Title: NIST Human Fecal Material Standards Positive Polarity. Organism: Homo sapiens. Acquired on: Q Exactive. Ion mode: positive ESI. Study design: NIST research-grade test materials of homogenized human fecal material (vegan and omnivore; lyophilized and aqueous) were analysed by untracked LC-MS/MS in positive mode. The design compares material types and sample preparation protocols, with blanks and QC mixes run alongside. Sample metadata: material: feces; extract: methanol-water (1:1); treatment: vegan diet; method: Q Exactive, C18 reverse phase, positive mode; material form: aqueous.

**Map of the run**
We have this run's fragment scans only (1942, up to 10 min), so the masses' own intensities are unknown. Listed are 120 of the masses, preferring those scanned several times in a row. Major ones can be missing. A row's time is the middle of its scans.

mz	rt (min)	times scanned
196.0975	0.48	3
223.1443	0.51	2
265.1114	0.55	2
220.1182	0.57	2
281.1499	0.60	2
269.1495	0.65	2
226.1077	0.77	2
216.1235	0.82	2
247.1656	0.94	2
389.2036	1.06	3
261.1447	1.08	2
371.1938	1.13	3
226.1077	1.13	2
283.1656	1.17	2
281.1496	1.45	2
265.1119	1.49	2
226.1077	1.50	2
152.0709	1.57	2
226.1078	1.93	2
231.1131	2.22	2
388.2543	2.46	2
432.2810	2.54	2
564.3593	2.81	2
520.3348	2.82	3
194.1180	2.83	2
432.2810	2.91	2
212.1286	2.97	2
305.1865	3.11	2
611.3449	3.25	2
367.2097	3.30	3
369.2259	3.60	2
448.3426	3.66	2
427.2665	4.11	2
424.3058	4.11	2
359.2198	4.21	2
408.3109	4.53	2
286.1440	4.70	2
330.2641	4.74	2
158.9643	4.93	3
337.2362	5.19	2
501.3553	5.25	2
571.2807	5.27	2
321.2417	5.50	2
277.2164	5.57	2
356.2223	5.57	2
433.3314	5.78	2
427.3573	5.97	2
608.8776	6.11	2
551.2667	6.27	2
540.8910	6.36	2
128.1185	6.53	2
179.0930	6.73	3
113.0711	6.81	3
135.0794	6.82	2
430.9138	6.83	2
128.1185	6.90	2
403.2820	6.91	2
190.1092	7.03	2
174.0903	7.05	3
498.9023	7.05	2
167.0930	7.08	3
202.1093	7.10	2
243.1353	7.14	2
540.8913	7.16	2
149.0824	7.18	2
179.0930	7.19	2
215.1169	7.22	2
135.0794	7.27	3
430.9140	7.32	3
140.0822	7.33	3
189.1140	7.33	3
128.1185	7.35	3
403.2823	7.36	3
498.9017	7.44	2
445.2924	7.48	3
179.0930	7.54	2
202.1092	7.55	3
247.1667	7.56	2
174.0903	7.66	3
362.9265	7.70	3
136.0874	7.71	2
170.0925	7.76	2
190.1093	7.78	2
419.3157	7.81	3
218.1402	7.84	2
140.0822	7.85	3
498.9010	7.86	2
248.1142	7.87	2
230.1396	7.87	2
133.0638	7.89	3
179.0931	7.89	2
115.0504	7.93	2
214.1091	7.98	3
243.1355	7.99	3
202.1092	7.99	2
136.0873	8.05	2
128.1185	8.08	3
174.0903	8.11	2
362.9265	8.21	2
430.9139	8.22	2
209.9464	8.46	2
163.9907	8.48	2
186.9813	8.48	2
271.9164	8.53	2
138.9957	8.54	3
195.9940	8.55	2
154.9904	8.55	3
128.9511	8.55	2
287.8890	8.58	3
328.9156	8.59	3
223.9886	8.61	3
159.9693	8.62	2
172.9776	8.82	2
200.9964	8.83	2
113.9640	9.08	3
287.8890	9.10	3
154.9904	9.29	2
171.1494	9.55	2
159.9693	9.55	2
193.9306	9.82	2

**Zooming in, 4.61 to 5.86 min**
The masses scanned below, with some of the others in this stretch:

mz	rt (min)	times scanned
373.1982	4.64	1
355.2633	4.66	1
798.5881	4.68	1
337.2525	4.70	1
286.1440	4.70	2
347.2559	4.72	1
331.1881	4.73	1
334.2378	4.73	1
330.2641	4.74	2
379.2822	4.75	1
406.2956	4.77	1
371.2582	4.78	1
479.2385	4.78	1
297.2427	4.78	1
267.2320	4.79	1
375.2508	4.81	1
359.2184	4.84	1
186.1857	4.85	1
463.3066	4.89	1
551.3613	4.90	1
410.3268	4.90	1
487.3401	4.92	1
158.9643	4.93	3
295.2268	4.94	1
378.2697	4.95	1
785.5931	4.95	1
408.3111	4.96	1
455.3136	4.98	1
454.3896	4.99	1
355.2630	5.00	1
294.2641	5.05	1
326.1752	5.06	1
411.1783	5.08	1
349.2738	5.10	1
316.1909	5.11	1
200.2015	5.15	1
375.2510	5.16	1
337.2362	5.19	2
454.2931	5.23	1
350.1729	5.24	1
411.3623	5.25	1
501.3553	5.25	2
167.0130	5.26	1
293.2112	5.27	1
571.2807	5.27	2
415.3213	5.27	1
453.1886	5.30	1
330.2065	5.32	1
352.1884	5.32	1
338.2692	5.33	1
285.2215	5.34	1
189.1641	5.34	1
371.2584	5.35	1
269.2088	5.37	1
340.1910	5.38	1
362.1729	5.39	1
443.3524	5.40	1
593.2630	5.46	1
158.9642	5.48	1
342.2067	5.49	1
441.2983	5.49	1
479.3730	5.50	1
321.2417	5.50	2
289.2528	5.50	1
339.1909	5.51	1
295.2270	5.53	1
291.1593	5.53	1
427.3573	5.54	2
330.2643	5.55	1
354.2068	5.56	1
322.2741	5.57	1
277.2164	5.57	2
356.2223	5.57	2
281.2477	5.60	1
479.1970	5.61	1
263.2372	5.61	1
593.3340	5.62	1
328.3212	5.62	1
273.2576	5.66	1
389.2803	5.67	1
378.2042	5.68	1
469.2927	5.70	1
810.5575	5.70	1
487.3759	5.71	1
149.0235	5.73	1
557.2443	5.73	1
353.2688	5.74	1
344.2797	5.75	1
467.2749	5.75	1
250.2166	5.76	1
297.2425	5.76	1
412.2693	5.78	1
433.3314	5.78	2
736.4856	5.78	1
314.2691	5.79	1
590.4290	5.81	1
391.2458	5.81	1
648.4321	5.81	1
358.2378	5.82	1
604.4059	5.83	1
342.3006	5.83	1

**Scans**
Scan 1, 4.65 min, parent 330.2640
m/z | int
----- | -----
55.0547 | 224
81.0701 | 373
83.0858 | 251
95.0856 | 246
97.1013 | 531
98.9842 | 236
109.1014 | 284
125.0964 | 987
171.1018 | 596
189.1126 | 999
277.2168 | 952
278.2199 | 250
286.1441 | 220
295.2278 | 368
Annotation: Ion C18H36NO4+, likely [M+NH4]+ of C18H32O4; structure open. Confidence 0.96. Likely class: Fatty Acyls.
Annotated peaks: 55.0547 C4H7+; 81.0701 C6H9+; 83.0858 C6H11+; 95.0856 C7H11+; 97.1013 C7H13+; 109.1014 C8H13+; 125.0964 C8H13O+; 171.1018 C9H15O3+; 189.1126 C9H17O4+; 277.2168 C18H29O2+ (loss of 2 H2O + NH3); 295.2278 C18H31O3+ (loss of H2O + NH3)

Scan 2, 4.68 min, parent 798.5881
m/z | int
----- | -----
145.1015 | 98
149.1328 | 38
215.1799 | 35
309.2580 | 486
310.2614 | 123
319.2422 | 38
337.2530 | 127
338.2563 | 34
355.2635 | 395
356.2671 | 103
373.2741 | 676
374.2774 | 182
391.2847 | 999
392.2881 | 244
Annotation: [2M+NH4]+ of C24H38O4; a weak lead is 12-Ketolithocholic acid, CC(CCC(=O)O)C1CCC2C3CCC4CC(O)CCC4(C)C3CC(=O)C12C or something close to it. Another ion of the same compound would help confirm this. Confidence 0.61.
Annotated peaks: 145.1015 C11H13+; 309.2580 C23H33+; 337.2530 C24H33O+; 355.2635 C24H35O2+; 373.2741 C24H37O3+; 391.2847 C24H39O4+

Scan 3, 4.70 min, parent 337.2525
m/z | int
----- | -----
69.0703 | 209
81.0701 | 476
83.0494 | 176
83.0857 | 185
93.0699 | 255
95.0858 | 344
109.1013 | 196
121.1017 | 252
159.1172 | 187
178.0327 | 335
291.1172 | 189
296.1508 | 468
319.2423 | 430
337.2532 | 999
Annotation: Ion formula probably C24H33O+. Confidence 0.57.
Annotated peaks: 69.0703 C5H9+; 81.0701 C6H9+; 83.0494 C5H7O+; 83.0857 C6H11+; 93.0699 C7H9+; 95.0858 C7H11+; 109.1013 C8H13+; 121.1017 C9H13+; 159.1172 C12H15+; 319.2423 C24H31+ (loss of H2O); 337.2532 precursor

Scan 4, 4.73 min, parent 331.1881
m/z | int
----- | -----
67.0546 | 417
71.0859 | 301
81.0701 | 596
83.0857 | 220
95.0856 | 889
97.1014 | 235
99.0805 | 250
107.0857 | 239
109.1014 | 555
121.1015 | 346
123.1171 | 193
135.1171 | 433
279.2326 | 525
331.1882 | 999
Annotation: By mass alone: 135.1171 C10H15+, 123.1171 C9H15+, 121.1015 C9H13+, 109.1014 C8H13+, 107.0857 C8H11+, 99.0805 C6H11O+, 97.1014 C7H13+, 95.0856 C7H11+, 83.0857 C6H11+, 81.0701 C6H9+, 71.0859 C5H11+, 67.0546 C5H7+. No confident formula. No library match.

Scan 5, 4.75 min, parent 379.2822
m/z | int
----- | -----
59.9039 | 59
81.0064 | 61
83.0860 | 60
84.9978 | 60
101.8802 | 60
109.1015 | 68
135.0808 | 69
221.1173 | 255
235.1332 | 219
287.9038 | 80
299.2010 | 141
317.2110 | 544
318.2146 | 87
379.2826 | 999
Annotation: By mass alone: 135.0808 C9H11O+, 109.1015 C8H13+, 83.0860 C6H11+. No confident formula. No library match.

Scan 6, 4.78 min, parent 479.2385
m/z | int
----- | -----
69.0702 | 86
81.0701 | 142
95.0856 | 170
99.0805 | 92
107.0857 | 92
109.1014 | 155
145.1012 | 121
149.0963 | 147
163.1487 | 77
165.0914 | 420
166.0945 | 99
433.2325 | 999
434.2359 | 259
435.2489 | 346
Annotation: Precursor loses CO2 to 435.2489, CH2O2 to 433.2325. By mass alone: 165.0914 C10H13O2+, 163.1487 C12H19+, 149.0963 C10H13O+, 145.1012 C11H13+, 109.1014 C8H13+, 107.0857 C8H11+, 99.0805 C6H11O+, 95.0856 C7H11+, 81.0701 C6H9+, 69.0702 C5H9+. No confident formula. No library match.

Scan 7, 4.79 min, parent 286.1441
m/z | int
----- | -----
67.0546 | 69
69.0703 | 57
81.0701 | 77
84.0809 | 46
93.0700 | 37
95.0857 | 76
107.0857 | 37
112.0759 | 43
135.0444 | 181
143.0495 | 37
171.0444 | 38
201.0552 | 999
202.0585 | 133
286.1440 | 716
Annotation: Formula C17H19NO3, ion [M+H]+. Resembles Piperine (O=C(C=CC=Cc1ccc2c(c1)OCO2)N1CCCCC1) but not peak for peak; possibly an isomer.
Annotated peaks: 84.0809 C5H10N+; 112.0759 C6H10NO+; 135.0444 C8H7O2+; 143.0495 C10H7O+; 171.0444 C11H7O2+; 201.0552 C12H9O3+ (loss of C5H11N); 286.1440 precursor

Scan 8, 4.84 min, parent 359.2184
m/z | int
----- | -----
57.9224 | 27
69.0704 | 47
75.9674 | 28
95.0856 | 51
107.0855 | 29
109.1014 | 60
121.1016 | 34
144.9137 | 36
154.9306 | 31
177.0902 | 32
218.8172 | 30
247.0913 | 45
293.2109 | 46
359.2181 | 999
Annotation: Ion formula probably C20H32NaO4+. Another ion of the same compound would help confirm this. Confidence 0.56.
Annotated peaks: 69.0704 C5H9+; 95.0856 C7H11+; 107.0855 C8H11+; 109.1014 C8H13+; 121.1016 C9H13+; 293.2109 C18H29O3+ (loss of C2H3NaO); 359.2181 precursor

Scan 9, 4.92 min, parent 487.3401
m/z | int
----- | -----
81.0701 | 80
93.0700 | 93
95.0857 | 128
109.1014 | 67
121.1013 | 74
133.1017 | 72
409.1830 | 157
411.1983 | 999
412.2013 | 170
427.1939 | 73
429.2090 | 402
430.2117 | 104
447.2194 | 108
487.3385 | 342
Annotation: By mass alone: 133.1017 C10H13+, 121.1013 C9H13+, 109.1014 C8H13+, 95.0857 C7H11+, 93.0700 C7H9+, 81.0701 C6H9+. No confident formula. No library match.

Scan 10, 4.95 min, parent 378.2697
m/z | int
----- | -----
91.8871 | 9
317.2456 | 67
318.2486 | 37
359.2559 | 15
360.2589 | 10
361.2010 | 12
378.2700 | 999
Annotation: Precursor loses H2O to 360.2589, C2H4O2 to 318.2486. No confident formula. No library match.

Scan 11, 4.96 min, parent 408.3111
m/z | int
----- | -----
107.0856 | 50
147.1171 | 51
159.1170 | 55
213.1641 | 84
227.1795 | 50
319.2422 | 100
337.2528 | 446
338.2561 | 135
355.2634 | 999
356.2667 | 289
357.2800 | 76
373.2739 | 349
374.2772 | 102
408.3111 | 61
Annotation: [M+NH4]+ of C24H38O4; a weak lead is 7alpha-hydroxy-3-oxo-5beta-cholan-24-oate, CC(CCC(=O)O)C1CCC2C3C(O)CC4CC(=O)CCC4(C)C3CCC12C or something close to it. Confidence 0.69. Likely class: Steroids and steroid derivatives.
Chance of each structure for C24H38O4 [M+NH4]+: 7alpha-hydroxy-3-oxo-5beta-cholan-24-oate, CC(CCC(=O)O)C1CCC2C3C(O)CC4CC(=O)CCC4(C)C3CCC12C, p=0.42; 12alpha-hydroxy-3-oxo-5beta-cholan-24-oate, CC(CCC(=O)O)C1CCC2C3CCC4CC(=O)CCC4(C)C3CC(O)C12C, p=0.24; 3beta-Hydroxy-11-oxo-5beta-cholan-24-oic Acid, CC(CCC(=O)O)C1CCC2C3CCC4CC(O)CCC4(C)C3C(=O)CC12C, p=0.06; CC(CCC(=O)O)C1CCC2C3CC(=O)C4CC(O)CCC4(C)C3CCC12C, p=0.05; other, p=0.23
Annotated peaks: 107.0856 C8H11+; 147.1171 C11H15+; 159.1170 C12H15+; 213.1641 C16H21+; 319.2422 C24H31+; 337.2528 C24H33O+; 355.2634 C24H35O2+ (loss of 2 H2O + NH3); 373.2739 C24H37O3+ (loss of H2O + NH3); 408.3111 precursor

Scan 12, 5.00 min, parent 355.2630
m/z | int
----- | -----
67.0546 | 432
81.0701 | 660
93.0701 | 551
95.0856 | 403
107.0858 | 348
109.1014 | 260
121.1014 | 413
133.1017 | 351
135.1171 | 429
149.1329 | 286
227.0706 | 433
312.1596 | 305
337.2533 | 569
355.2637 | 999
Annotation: Comes out with scan 11, and together they fit one molecule, C24H38O4, as [M+NH4]+ there and [M+H-2H2O]+ here. The ion is then C24H35O2+.
Annotated peaks: 67.0546 C5H7+; 81.0701 C6H9+; 93.0701 C7H9+; 95.0856 C7H11+; 107.0858 C8H11+; 109.1014 C8H13+; 121.1014 C9H13+; 133.1017 C10H13+; 135.1171 C10H15+; 149.1329 C11H17+; 337.2533 C24H33O+ (loss of H2O); 355.2637 precursor

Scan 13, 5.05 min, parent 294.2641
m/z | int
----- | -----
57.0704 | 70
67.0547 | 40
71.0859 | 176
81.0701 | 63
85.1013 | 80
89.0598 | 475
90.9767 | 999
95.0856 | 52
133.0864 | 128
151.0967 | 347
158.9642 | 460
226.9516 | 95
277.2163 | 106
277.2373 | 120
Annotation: Ion C15H36NO4+, likely [M+NH4]+ of C15H32O4; structure open. Much of the strong signal is not assigned to this ion.

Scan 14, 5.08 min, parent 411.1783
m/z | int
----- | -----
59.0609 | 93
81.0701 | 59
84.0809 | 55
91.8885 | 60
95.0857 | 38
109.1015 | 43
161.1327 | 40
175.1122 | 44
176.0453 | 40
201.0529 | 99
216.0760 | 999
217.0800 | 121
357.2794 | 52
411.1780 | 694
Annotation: [M+Na]+ of C22H28O6; a weak lead is C=CCc1cc(OC)c(OC(C)C(O)c2ccc(OC)c(OC)c2)c(OC)c1 or something close to it. Confidence 0.52.
Chance of each structure for C22H28O6 [M+Na]+: C=CCc1cc(OC)c(OC(C)C(O)c2ccc(OC)c(OC)c2)c(OC)c1, p=0.33; C=CCc1cc(OC)c(OC(C)C(OC)c2ccc(O)c(OC)c2)c(OC)c1, p=0.10; other, p=0.57
Annotated peaks: 81.0701 C6H9+; 109.1015 C8H13+; 175.1122 C12H15O+; 201.0529 C10H10NaO3+; 216.0760 C11H13NaO3+•; 411.1780 precursor

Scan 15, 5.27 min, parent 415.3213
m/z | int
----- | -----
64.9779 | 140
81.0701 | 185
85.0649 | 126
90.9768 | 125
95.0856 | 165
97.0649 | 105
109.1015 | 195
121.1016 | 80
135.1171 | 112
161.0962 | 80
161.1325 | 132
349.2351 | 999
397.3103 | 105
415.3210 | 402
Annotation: Ion formula probably C27H43O3+.

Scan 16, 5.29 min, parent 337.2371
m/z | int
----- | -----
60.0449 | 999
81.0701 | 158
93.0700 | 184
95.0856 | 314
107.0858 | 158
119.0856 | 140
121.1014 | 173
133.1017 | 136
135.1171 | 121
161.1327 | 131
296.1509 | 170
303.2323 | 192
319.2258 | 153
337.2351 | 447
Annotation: The ion is C20H33O4+. Confidence 0.97.
Annotated peaks: 81.0701 C6H9+; 93.0700 C7H9+; 95.0856 C7H11+; 107.0858 C8H11+; 119.0856 C9H11+; 121.1014 C9H13+; 133.1017 C10H13+; 135.1171 C10H15+; 161.1327 C12H17+; 337.2351 precursor

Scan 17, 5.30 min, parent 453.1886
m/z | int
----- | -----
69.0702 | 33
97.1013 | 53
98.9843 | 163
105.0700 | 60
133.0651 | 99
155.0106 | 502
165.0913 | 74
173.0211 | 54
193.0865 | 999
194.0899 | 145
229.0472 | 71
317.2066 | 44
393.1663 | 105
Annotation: Tentatively C=CCc1cc(OC)c(OC(C)C(OC(C)=O)c2ccc(OC)c(OC)c2)c(OC)c1 (C24H30O7, [M+Na]+). Confidence 0.51. Likely class: Benzene and substituted derivatives.
Chance of each structure for C24H30O7 [M+Na]+: C=CCc1cc(OC)c(OC(C)C(OC(C)=O)c2ccc(OC)c(OC)c2)c(OC)c1, p=0.51; C=CCc1ccc(OC)c(OC(C)C(OC(C)=O)c2ccc(OC)c(OC)c2)c1OC, p=0.07; other, p=0.42
Annotated peaks: 97.1013 C7H13+; 105.0700 C8H9+; 133.0651 C9H9O+; 165.0913 C10H13O2+; 173.0211 C8H6NaO3+; 193.0865 C11H13O3+; 229.0472 C11H10NaO4+

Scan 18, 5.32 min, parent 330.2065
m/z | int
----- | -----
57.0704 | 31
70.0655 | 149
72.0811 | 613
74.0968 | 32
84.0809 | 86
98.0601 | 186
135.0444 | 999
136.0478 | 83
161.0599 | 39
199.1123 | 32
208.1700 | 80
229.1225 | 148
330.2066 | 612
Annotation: Tentatively Piperamide-C9:1, O=C(CCCCCCC=Cc1ccc2c(c1)OCO2)N1CCCC1 (C20H27NO3, [M+H]+). Confidence 0.67. Likely class: Benzodioxoles.
Chance of each structure for C20H27NO3 [M+H]+: Piperamide-C9:1, O=C(CCCCCCC=Cc1ccc2c(c1)OCO2)N1CCCC1, p=0.67; other, p=0.33
Annotated peaks: 70.0655 C4H8N+; 72.0811 C4H10N+; 84.0809 C5H10N+; 98.0601 C5H8NO+; 135.0444 C8H7O2+; 208.1700 C13H22NO+; 229.1225 C15H17O2+; 330.2066 precursor

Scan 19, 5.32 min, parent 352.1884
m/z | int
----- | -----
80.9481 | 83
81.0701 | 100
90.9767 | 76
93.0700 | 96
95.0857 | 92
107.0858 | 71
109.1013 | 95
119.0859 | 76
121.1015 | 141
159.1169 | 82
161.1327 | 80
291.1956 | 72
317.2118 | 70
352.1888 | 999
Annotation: Elutes with scan 18, and the two masses fit one molecule, C20H27NO3, as [M+H]+ there and [M+Na]+ here. Tentatively Piperamide-C9:1, O=C(CCCCCCC=Cc1ccc2c(c1)OCO2)N1CCCC1 (C20H27NO3, [M+Na]+). Another ion of the same compound would help confirm this. Confidence 0.61.
Annotated peaks: 81.0701 C6H9+; 93.0700 C7H9+; 95.0857 C7H11+; 107.0858 C8H11+; 109.1013 C8H13+; 119.0859 C9H11+; 121.1015 C9H13+; 159.1169 C12H15+; 161.1327 C12H17+; 352.1888 precursor

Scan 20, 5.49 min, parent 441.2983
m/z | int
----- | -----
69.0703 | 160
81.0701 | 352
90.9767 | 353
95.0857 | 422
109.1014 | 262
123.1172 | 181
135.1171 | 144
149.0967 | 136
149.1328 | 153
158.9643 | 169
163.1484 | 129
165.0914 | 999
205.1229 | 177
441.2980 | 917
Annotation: Ion formula probably C26H42NaO4+. Confidence 0.51.
Chance of each structure for C26H42O4 [M+Na]+: 11'-Carboxy-alpha-chromanol, Cc1c(C)c2c(c(C)c1O)CCC(C)(CCCC(C)CCCC(C)CCC(=O)O)O2, p=0.15; Cc1c(C)c2c(c(C)c1OCOCO)CCC(C)(C=CCC(C)CCCC(C)C)O2, p=0.11; other, p=0.74
Annotated peaks: 69.0703 C5H9+; 81.0701 C6H9+; 95.0857 C7H11+; 109.1014 C8H13+; 123.1172 C9H15+; 135.1171 C10H15+; 149.0967 C10H13O+; 149.1328 C11H17+; 163.1484 C12H19+; 165.0914 C10H13O2+; 205.1229 C13H17O2+; 441.2980 precursor

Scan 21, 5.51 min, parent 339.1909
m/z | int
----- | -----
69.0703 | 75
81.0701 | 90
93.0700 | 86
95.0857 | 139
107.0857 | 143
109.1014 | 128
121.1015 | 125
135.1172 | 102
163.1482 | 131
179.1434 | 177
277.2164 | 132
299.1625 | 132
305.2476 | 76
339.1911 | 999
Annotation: By mass alone: 163.1482 C12H19+, 135.1172 C10H15+, 121.1015 C9H13+, 109.1014 C8H13+, 107.0857 C8H11+, 95.0857 C7H11+, 93.0700 C7H9+, 81.0701 C6H9+, 69.0703 C5H9+. No confident formula. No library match.

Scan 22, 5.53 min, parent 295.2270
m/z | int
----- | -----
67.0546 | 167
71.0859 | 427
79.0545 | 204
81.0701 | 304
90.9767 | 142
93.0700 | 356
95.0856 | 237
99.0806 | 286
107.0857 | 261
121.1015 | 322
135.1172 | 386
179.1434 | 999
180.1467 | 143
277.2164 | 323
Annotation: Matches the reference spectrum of FA 18:3;O: C18H30O3, ion [M+H]+. Only the carbons, unsaturation and extra oxygens of the chain are known. Belongs to fatty acid.
Annotated peaks: 67.0546 C5H7+; 71.0859 C5H11+; 79.0545 C6H7+; 81.0701 C6H9+; 93.0700 C7H9+; 95.0856 C7H11+; 99.0806 C6H11O+; 107.0857 C8H11+; 121.1015 C9H13+; 135.1172 C10H15+; 179.1434 C12H19O+; 277.2164 C18H29O2+ (loss of H2O)

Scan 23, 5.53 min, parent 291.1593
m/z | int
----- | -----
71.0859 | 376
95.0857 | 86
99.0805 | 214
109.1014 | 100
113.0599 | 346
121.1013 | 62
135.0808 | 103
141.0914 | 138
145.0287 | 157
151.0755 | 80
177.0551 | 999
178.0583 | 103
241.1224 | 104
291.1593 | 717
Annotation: Tentatively 3-hydroxy-1-(4-hydroxy-3-methoxyphenyl)deca-1,3-dien-5-one, CCCCCC(=O)C=C(O)C=Cc1ccc(O)c(OC)c1 (C17H22O4, [M+H]+). Confidence 0.52.
Chance of each structure for C17H22O4 [M+H]+: 3-hydroxy-1-(4-hydroxy-3-methoxyphenyl)deca-1,3-dien-5-one, CCCCCC(=O)C=C(O)C=Cc1ccc(O)c(OC)c1, p=0.52; CCCCCC(=O)C=C(O)C=Cc1ccc(O)c(CO)c1, p=0.04; other, p=0.44
Annotated peaks: 71.0859 C5H11+; 95.0857 C7H11+; 99.0805 C6H11O+; 109.1014 C8H13+; 113.0599 C6H9O2+; 121.1013 C9H13+; 135.0808 C9H11O+; 141.0914 C8H13O2+; 145.0287 C9H5O2+; 151.0755 C9H11O2+; 177.0551 C10H9O3+; 241.1224 C16H17O2+; 291.1593 precursor

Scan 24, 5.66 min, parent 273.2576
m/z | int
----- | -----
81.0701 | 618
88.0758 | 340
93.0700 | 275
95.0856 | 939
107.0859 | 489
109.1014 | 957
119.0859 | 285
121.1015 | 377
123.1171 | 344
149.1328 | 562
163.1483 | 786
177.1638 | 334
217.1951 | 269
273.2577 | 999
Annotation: Precursor loses C4H8 to 217.1951. By mass alone: 163.1483 C12H19+, 149.1328 C11H17+, 123.1171 C9H15+, 121.1015 C9H13+, 119.0859 C9H11+, 109.1014 C8H13+, 107.0859 C8H11+, 95.0856 C7H11+, 93.0700 C7H9+, 81.0701 C6H9+. No confident formula. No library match.

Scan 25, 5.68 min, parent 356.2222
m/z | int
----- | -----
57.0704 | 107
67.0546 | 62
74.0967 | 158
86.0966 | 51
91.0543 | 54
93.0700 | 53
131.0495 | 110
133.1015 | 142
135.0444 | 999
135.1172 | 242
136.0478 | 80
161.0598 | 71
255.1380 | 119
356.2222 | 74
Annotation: The ion is C22H30NO3+. Confidence 1.00. Likely class: Benzodioxoles.
Annotated peaks: 57.0704 C4H9+; 67.0546 C5H7+; 74.0967 C4H12N+; 86.0966 C5H12N+; 91.0543 C7H7+; 93.0700 C7H9+; 131.0495 C9H7O+; 133.1015 C10H13+; 135.0444 C8H7O2+; 135.1172 C10H15+; 161.0598 C10H9O2+; 255.1380 C17H19O2+; 356.2222 precursor

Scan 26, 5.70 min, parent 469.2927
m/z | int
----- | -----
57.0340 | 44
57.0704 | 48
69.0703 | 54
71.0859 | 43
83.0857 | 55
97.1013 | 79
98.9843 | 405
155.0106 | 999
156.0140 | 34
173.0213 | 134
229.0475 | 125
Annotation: [M+H]+ of LPG O-16:1, C22H45O8P. Confidence 0.93.
Annotated peaks: 57.0340 C3H5O+; 57.0704 C4H9+; 69.0703 C5H9+; 71.0859 C5H11+; 83.0857 C6H11+; 97.1013 C7H13+; 98.9843 H4O4P+; 155.0106 C3H8O5P+; 173.0213 C3H10O6P+; 229.0475 C6H14O7P+

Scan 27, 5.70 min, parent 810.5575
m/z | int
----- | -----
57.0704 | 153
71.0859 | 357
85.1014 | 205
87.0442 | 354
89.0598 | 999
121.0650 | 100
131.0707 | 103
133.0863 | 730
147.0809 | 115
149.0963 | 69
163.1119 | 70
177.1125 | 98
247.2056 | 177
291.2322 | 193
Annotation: Ion C41H80NO14+, likely [M+NH4]+ of C41H76O14; structure open. Confidence 0.92. Likely class: Phenol ethers.
Chance of each structure for C41H76O14 [M+NH4]+: CCCCCCCCCc1ccc(OCCOCCOCCOCCOCCOCCOCCOCCOCCOCCOCCOCCOCCO)cc1, p=0.46; CCCCCCC(C)(C)c1ccc(OCCOCCOCCOCCOCCOCCOCCOCCOCCOCCOCCOCCOCCO)cc1, p=0.07; CCC(C)CCC(CC)c1ccc(OCCOCCOCCOCCOCCOCCOCCOCCOCCOCCOCCOCCOCCO)cc1, p=0.05; CCCCCC(C)(CC)c1ccc(OCCOCCOCCOCCOCCOCCOCCOCCOCCOCCOCCOCCOCCO)cc1, p=0.04; other, p=0.38
Annotated peaks: 57.0704 C4H9+; 71.0859 C5H11+; 85.1014 C6H13+; 87.0442 C4H7O2+; 89.0598 C4H9O2+; 121.0650 C8H9O+; 131.0707 C6H11O3+; 133.0863 C6H13O3+; 147.0809 C10H11O+; 149.0963 C10H13O+; 163.1119 C11H15O+; 177.1125 C8H17O4+; 247.2056 C17H27O+; 291.2322 C19H31O2+

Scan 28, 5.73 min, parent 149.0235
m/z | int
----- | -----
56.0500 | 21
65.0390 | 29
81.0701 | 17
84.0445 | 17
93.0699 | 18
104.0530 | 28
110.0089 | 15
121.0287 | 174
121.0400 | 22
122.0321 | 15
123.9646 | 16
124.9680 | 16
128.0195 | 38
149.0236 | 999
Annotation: The ion is C8H5O3+. Possibly formed in the source. Confidence 1.00.
Annotated peaks: 65.0390 C5H5+ (loss of C3O3); 121.0287 C7H5O2+ (loss of CO); 149.0236 precursor

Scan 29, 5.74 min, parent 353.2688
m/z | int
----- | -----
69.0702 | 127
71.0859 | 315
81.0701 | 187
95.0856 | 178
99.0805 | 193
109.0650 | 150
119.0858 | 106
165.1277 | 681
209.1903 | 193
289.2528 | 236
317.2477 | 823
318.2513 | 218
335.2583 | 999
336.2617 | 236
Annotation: Level 3: related to FA 18:2;O, with +C3H4O (+56.0262 Da). 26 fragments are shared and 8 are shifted. Likely C21H36O4, observed as [M+H]+. Treat the relationship as a lead only.
Annotated peaks: 69.0702 C5H9+; 71.0859 C5H11+; 81.0701 C6H9+; 95.0856 C7H11+; 99.0805 C6H11O+; 119.0858 C9H11+; 165.1277 C11H17O+; 289.2528 C20H33O+ (loss of CH2O2 + H2O); 317.2477 C21H33O2+ (loss of 2 H2O); 335.2583 C21H35O3+ (loss of H2O)

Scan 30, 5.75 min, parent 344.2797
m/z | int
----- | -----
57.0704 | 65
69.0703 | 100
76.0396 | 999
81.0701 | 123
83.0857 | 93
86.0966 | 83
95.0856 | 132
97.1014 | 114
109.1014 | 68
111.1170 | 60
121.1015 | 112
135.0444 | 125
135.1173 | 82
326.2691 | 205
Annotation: The ion is C19H38NO4+. Confidence 1.00. Likely class: Carboxylic acids and derivatives.
Annotated peaks: 57.0704 C4H9+; 69.0703 C5H9+; 76.0396 C2H6NO2+; 81.0701 C6H9+; 83.0857 C6H11+; 86.0966 C5H12N+; 95.0856 C7H11+; 97.1014 C7H13+; 109.1014 C8H13+; 111.1170 C8H15+; 121.1015 C9H13+; 135.0444 C8H7O2+; 135.1173 C10H15+; 326.2691 C19H36NO3+ (loss of H2O)

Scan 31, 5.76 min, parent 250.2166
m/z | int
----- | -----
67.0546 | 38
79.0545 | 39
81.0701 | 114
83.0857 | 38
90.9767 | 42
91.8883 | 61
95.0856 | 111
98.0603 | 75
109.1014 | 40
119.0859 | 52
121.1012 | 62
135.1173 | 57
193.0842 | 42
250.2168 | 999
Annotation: The ion is C16H28NO+. Confidence 0.93.
Chance of each structure for C16H29NO2 [M+H-H2O]+: N-(2-hydroxy-2-methylpropyl)dodeca-2,4-dienamide, CCCCCCCC=CC=CC(=O)NCC(C)(C)O, p=0.04; other, p=0.96
Annotated peaks: 67.0546 C5H7+; 79.0545 C6H7+; 81.0701 C6H9+; 83.0857 C6H11+; 95.0856 C7H11+; 98.0603 C5H8NO+; 109.1014 C8H13+; 119.0859 C9H11+; 121.1012 C9H13+; 135.1173 C10H15+; 250.2168 precursor

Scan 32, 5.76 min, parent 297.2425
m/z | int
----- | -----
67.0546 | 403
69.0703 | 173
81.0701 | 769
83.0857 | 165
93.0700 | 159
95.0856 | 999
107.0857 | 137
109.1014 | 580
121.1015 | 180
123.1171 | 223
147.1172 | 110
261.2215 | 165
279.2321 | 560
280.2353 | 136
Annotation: The ion is C18H33O3+. Confidence 1.00.
Annotated peaks: 67.0546 C5H7+; 69.0703 C5H9+; 81.0701 C6H9+; 83.0857 C6H11+; 93.0700 C7H9+; 95.0856 C7H11+; 107.0857 C8H11+; 109.1014 C8H13+; 121.1015 C9H13+; 123.1171 C9H15+; 147.1172 C11H15+; 261.2215 C18H29O+ (loss of 2 H2O); 279.2321 C18H31O2+ (loss of H2O)

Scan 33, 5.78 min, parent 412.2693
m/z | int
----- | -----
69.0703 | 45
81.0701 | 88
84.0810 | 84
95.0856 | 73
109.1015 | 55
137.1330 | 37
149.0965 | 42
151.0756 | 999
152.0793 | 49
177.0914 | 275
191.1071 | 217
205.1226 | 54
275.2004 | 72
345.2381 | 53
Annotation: Likely CCCCCC(CC(CCc1ccc(OC)c(OC)c1)OC(C)=O)OC(C)=O or a close isomer (C22H34O6, [M+NH4]+). Confidence 0.72.
Annotated peaks: 69.0703 C5H9+; 81.0701 C6H9+; 95.0856 C7H11+; 109.1015 C8H13+; 149.0965 C10H13O+; 151.0756 C9H11O2+; 177.0914 C11H13O2+; 191.1071 C12H15O2+; 205.1226 C13H17O2+; 275.2004 C18H27O2+

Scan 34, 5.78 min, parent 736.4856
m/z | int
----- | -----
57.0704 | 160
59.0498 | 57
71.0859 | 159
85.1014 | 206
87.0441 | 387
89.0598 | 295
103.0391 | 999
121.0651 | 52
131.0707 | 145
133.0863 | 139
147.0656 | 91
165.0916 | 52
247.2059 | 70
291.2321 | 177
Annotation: Ion C37H70NO13+, likely [M+NH4]+ of C37H66O13; structure open. Confidence 0.99. Likely class: Phenol ethers.
Chance of each structure for C37H66O13 [M+NH4]+: CCCCCCCCCc1ccc(OCCOCCOCCOCCOCCOCCOCCOCCOCCOCCOCC(=O)O)cc1, p=0.45; CCC(C)CCC(CC)c1ccc(OCCOCCOCCOCCOCCOCCOCCOCCOCCOCCOCC(=O)O)cc1, p=0.07; other, p=0.48
Annotated peaks: 57.0704 C4H9+; 59.0498 C3H7O+; 71.0859 C5H11+; 85.1014 C6H13+; 87.0441 C4H7O2+; 89.0598 C4H9O2+; 103.0391 C4H7O3+; 121.0651 C8H9O+; 131.0707 C6H11O3+; 133.0863 C6H13O3+; 147.0656 C6H11O4+; 165.0916 C10H13O2+; 247.2059 C17H27O+; 291.2321 C19H31O2+

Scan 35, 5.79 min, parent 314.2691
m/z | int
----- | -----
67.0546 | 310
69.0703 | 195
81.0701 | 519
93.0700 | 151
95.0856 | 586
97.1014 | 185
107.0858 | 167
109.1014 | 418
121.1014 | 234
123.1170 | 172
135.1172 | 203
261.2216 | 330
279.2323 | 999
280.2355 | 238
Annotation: The ion is C18H36NO3+. Confidence 1.00.
Annotated peaks: 67.0546 C5H7+; 69.0703 C5H9+; 81.0701 C6H9+; 93.0700 C7H9+; 95.0856 C7H11+; 97.1014 C7H13+; 107.0858 C8H11+; 109.1014 C8H13+; 121.1014 C9H13+; 123.1170 C9H15+; 135.1172 C10H15+; 261.2216 C18H29O+ (loss of 2 H2O + NH3); 279.2323 C18H31O2+ (loss of H2O + NH3)

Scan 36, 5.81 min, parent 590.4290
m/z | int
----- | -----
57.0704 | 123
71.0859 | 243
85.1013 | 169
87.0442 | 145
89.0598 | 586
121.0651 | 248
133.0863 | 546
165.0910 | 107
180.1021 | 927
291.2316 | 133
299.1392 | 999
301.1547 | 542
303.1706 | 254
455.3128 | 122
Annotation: The ion is C31H60NO9+. Confidence 0.99. Likely class: Phenol ethers.
Annotated peaks: 57.0704 C4H9+; 71.0859 C5H11+; 85.1013 C6H13+; 87.0442 C4H7O2+; 121.0651 C8H9O+; 165.0910 C10H13O2+; 180.1021 C10H14NO2+; 291.2316 C19H31O2+

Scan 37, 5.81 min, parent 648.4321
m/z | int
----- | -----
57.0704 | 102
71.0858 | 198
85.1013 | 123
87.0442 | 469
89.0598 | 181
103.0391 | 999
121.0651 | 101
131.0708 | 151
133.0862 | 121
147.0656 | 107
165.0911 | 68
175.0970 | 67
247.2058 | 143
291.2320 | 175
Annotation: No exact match. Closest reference: Nonoxynol-9, CCCCCCCCCc1ccc(OCCOCCOCCOCCOCCOCCOCCOCCOCCO)cc1 ([M+NH4]+ 634.4525), shifted by +13.9793 (+O -H2). 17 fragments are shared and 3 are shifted. Likely C33H58O11, observed as [M+NH4]+. The link is tentative.
Annotated peaks: 57.0704 C4H9+; 71.0858 C5H11+; 85.1013 C6H13+; 87.0442 C4H7O2+; 89.0598 C4H9O2+; 103.0391 C4H7O3+; 121.0651 C8H9O+; 131.0708 C6H11O3+; 133.0862 C6H13O3+; 147.0656 C6H11O4+; 165.0911 C10H13O2+; 175.0970 C8H15O4+; 247.2058 C17H27O+; 291.2320 C19H31O2+

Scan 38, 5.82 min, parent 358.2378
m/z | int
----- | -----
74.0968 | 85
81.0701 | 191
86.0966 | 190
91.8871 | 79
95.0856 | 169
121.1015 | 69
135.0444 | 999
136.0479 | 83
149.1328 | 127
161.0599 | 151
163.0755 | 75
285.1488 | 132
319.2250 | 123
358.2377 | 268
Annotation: Ion C22H32NO3+, likely [M+H]+ of C22H31NO3; structure open. Confidence 0.95. Likely class: Benzodioxoles.
Chance of each structure for C22H31NO3 [M+H]+: CC(C)CNC(=O)C=CCCCCCCC=Cc1ccc2c(c1)OCO2, p=0.44; 11-(1,3-benzodioxol-5-yl)-N-butan-2-ylundeca-2,10-dienamide, CCC(C)NC(=O)C=CCCCCCCC=Cc1ccc2c(c1)OCO2, p=0.03; other, p=0.53
Annotated peaks: 74.0968 C4H12N+; 81.0701 C6H9+; 86.0966 C5H12N+; 95.0856 C7H11+; 121.1015 C9H13+; 135.0444 C8H7O2+; 149.1328 C11H17+; 161.0599 C10H9O2+; 163.0755 C10H11O2+; 285.1488 C18H21O3+ (loss of C4H11N); 358.2377 precursor

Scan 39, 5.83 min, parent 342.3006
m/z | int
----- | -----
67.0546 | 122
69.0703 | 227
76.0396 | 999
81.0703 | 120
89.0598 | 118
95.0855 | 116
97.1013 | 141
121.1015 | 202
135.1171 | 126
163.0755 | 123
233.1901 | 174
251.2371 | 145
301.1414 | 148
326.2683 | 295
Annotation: [M+H]+ of C20H39NO3; a weak lead is N-octadecanoyl-glycine, CCCCCCCCCCCCCCCCCC(=O)NCC(=O)O or something close to it. Confidence 0.69. Likely class: Carboxylic acids and derivatives.
Annotated peaks: 67.0546 C5H7+; 69.0703 C5H9+; 76.0396 C2H6NO2+; 81.0703 C6H9+; 95.0855 C7H11+; 97.1013 C7H13+; 121.1015 C9H13+; 135.1171 C10H15+; 251.2371 C17H31O+ (loss of C3H9NO2)

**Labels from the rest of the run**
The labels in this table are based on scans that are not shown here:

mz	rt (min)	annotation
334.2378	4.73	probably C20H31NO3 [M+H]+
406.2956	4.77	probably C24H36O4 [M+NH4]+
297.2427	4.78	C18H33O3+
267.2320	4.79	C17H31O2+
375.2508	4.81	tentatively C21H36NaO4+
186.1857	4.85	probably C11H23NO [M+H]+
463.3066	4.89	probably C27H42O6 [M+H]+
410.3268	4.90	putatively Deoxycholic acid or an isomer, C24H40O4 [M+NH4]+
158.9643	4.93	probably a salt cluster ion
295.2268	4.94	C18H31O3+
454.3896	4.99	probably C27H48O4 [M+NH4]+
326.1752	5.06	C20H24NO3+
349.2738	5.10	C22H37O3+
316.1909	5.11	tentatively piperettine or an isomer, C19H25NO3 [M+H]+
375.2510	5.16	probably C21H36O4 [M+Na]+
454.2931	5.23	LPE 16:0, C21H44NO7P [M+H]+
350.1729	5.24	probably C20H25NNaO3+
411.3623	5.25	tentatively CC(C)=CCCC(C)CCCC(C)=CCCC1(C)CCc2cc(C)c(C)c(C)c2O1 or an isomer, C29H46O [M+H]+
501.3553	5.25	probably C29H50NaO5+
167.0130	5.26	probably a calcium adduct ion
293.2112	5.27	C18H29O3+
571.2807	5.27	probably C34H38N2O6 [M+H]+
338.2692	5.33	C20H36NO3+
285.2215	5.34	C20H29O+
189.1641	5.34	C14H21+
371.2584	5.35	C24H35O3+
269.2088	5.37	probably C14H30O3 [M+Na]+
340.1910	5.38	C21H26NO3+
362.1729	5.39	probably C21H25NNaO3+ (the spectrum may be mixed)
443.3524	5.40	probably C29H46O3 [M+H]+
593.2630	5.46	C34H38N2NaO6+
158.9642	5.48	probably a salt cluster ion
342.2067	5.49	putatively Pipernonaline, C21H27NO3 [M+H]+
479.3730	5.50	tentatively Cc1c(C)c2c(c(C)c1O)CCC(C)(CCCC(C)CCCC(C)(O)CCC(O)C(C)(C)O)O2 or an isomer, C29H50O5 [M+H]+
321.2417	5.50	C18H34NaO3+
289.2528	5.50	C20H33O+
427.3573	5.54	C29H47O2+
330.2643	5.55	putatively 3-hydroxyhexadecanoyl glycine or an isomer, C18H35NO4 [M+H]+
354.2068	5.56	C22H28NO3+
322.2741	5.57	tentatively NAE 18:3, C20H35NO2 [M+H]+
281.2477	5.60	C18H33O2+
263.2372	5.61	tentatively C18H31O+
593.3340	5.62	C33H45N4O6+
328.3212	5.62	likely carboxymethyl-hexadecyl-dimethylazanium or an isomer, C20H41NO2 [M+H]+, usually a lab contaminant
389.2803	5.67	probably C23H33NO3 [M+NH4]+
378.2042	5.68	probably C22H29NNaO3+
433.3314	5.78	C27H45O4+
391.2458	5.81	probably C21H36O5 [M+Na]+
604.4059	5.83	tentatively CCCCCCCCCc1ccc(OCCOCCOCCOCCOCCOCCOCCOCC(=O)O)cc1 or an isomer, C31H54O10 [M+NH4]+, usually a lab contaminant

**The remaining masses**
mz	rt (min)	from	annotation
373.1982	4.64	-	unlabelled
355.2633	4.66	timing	probably [M+H-2H2O]+ of the molecule that gives 798.5881 (tentatively 12-Ketolithocholic acid or an isomer)
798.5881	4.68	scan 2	tentatively 12-Ketolithocholic acid or an isomer, C24H38O4 [2M+NH4]+
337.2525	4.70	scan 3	tentatively C24H33O+
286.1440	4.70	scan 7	tentatively Piperine or an isomer, C17H19NO3 [M+H]+
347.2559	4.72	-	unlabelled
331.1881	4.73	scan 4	unlabelled
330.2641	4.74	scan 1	probably C18H32O4 [M+NH4]+
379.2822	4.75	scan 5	unlabelled
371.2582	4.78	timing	probably [M+H-H2O]+ of the molecule that gives 406.2956 (C24H36O4)
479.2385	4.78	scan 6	unlabelled
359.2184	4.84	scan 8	tentatively C20H32NaO4+
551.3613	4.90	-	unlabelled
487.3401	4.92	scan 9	unlabelled
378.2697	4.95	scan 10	unlabelled
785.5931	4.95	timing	probably [2M+H]+ of the molecule that gives 410.3268 (putatively Deoxycholic acid or an isomer)
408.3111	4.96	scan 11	tentatively 7alpha-hydroxy-3-oxo-5beta-cholan-24-oate or an isomer, C24H38O4 [M+NH4]+
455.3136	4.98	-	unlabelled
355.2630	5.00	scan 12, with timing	probably [M+H-2H2O]+ of the molecule that gives 408.3111 (tentatively 7alpha-hydroxy-3-oxo-5beta-cholan-24-oate or an isomer)
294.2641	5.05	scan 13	probably C15H32O4 [M+NH4]+ (the spectrum may be mixed)
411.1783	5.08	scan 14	tentatively C=CCc1cc(OC)c(OC(C)C(O)c2ccc(OC)c(OC)c2)c(OC)c1 or an isomer, C22H28O6 [M+Na]+
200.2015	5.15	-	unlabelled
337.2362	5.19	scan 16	C20H33O4+
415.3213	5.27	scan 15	tentatively C27H43O3+
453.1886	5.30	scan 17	tentatively C=CCc1cc(OC)c(OC(C)C(OC(C)=O)c2ccc(OC)c(OC)c2)c(OC)c1, C24H30O7 [M+Na]+
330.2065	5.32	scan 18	tentatively Piperamide-C9:1, C20H27NO3 [M+H]+
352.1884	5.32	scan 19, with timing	probably [M+Na]+ of the molecule that gives 330.2065 (tentatively Piperamide-C9:1)
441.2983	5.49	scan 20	tentatively C26H42NaO4+
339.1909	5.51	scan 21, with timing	probably [M+2Na-H]+ of the molecule that gives 295.2270 (putatively FA 18:3;O)
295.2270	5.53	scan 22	putatively FA 18:3;O, C18H30O3 [M+H]+
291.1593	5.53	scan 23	tentatively 3-hydroxy-1-(4-hydroxy-3-methoxyphenyl)deca-1,3-dien-5-one, C17H22O4 [M+H]+
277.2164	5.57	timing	probably [M+H-H2O]+ of the molecule that gives 295.2270 (putatively FA 18:3;O)
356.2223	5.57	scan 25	C22H30NO3+
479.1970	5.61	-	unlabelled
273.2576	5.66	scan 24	unlabelled
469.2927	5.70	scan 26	LPG O-16:1, C22H45O8P [M+H]+
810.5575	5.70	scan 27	probably C41H76O14 [M+NH4]+
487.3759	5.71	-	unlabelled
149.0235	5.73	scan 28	C8H5O3+
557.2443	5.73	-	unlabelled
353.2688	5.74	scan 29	probably C21H36O4 [M+H]+
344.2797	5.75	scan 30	C19H38NO4+
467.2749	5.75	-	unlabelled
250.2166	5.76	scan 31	C16H28NO+
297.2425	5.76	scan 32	C18H33O3+
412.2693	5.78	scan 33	likely CCCCCC(CC(CCc1ccc(OC)c(OC)c1)OC(C)=O)OC(C)=O or an isomer, C22H34O6 [M+NH4]+
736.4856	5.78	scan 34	probably C37H66O13 [M+NH4]+
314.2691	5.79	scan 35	C18H36NO3+
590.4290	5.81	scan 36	C31H60NO9+
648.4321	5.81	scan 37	probably C33H58O11 [M+NH4]+
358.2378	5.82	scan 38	probably C22H31NO3 [M+H]+
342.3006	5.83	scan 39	tentatively N-octadecanoyl-glycine or an isomer, C20H39NO3 [M+H]+

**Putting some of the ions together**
- At 4.68 min, 2 masses probably come from one molecule, tentatively 12-Ketolithocholic acid or an isomer (C24H38O4): 798.5881 [2M+NH4]+ and 355.2633 [M+H-2H2O]+.
- At 4.77 min, 2 masses probably come from one molecule, C24H36O4: 406.2956 [M+NH4]+ and 371.2582 [M+H-H2O]+.
- At 4.90 min, 2 masses probably come from one molecule, putatively Deoxycholic acid or an isomer (C24H40O4): 410.3268 [M+NH4]+ and 785.5931 [2M+H]+.
- At 4.96 min, 2 masses probably come from one molecule, tentatively 7alpha-hydroxy-3-oxo-5beta-cholan-24-oate or an isomer (C24H38O4): 408.3111 [M+NH4]+ and 355.2630 [M+H-2H2O]+.
- At 5.32 min, 2 masses probably come from one molecule, tentatively Piperamide-C9:1 (C20H27NO3): 330.2065 [M+H]+ and 352.1884 [M+Na]+.
- At 5.53 min, 3 masses probably come from one molecule, putatively FA 18:3;O (C18H30O3): 295.2270 [M+H]+, 277.2164 [M+H-H2O]+ and 339.1909 [M+2Na-H]+.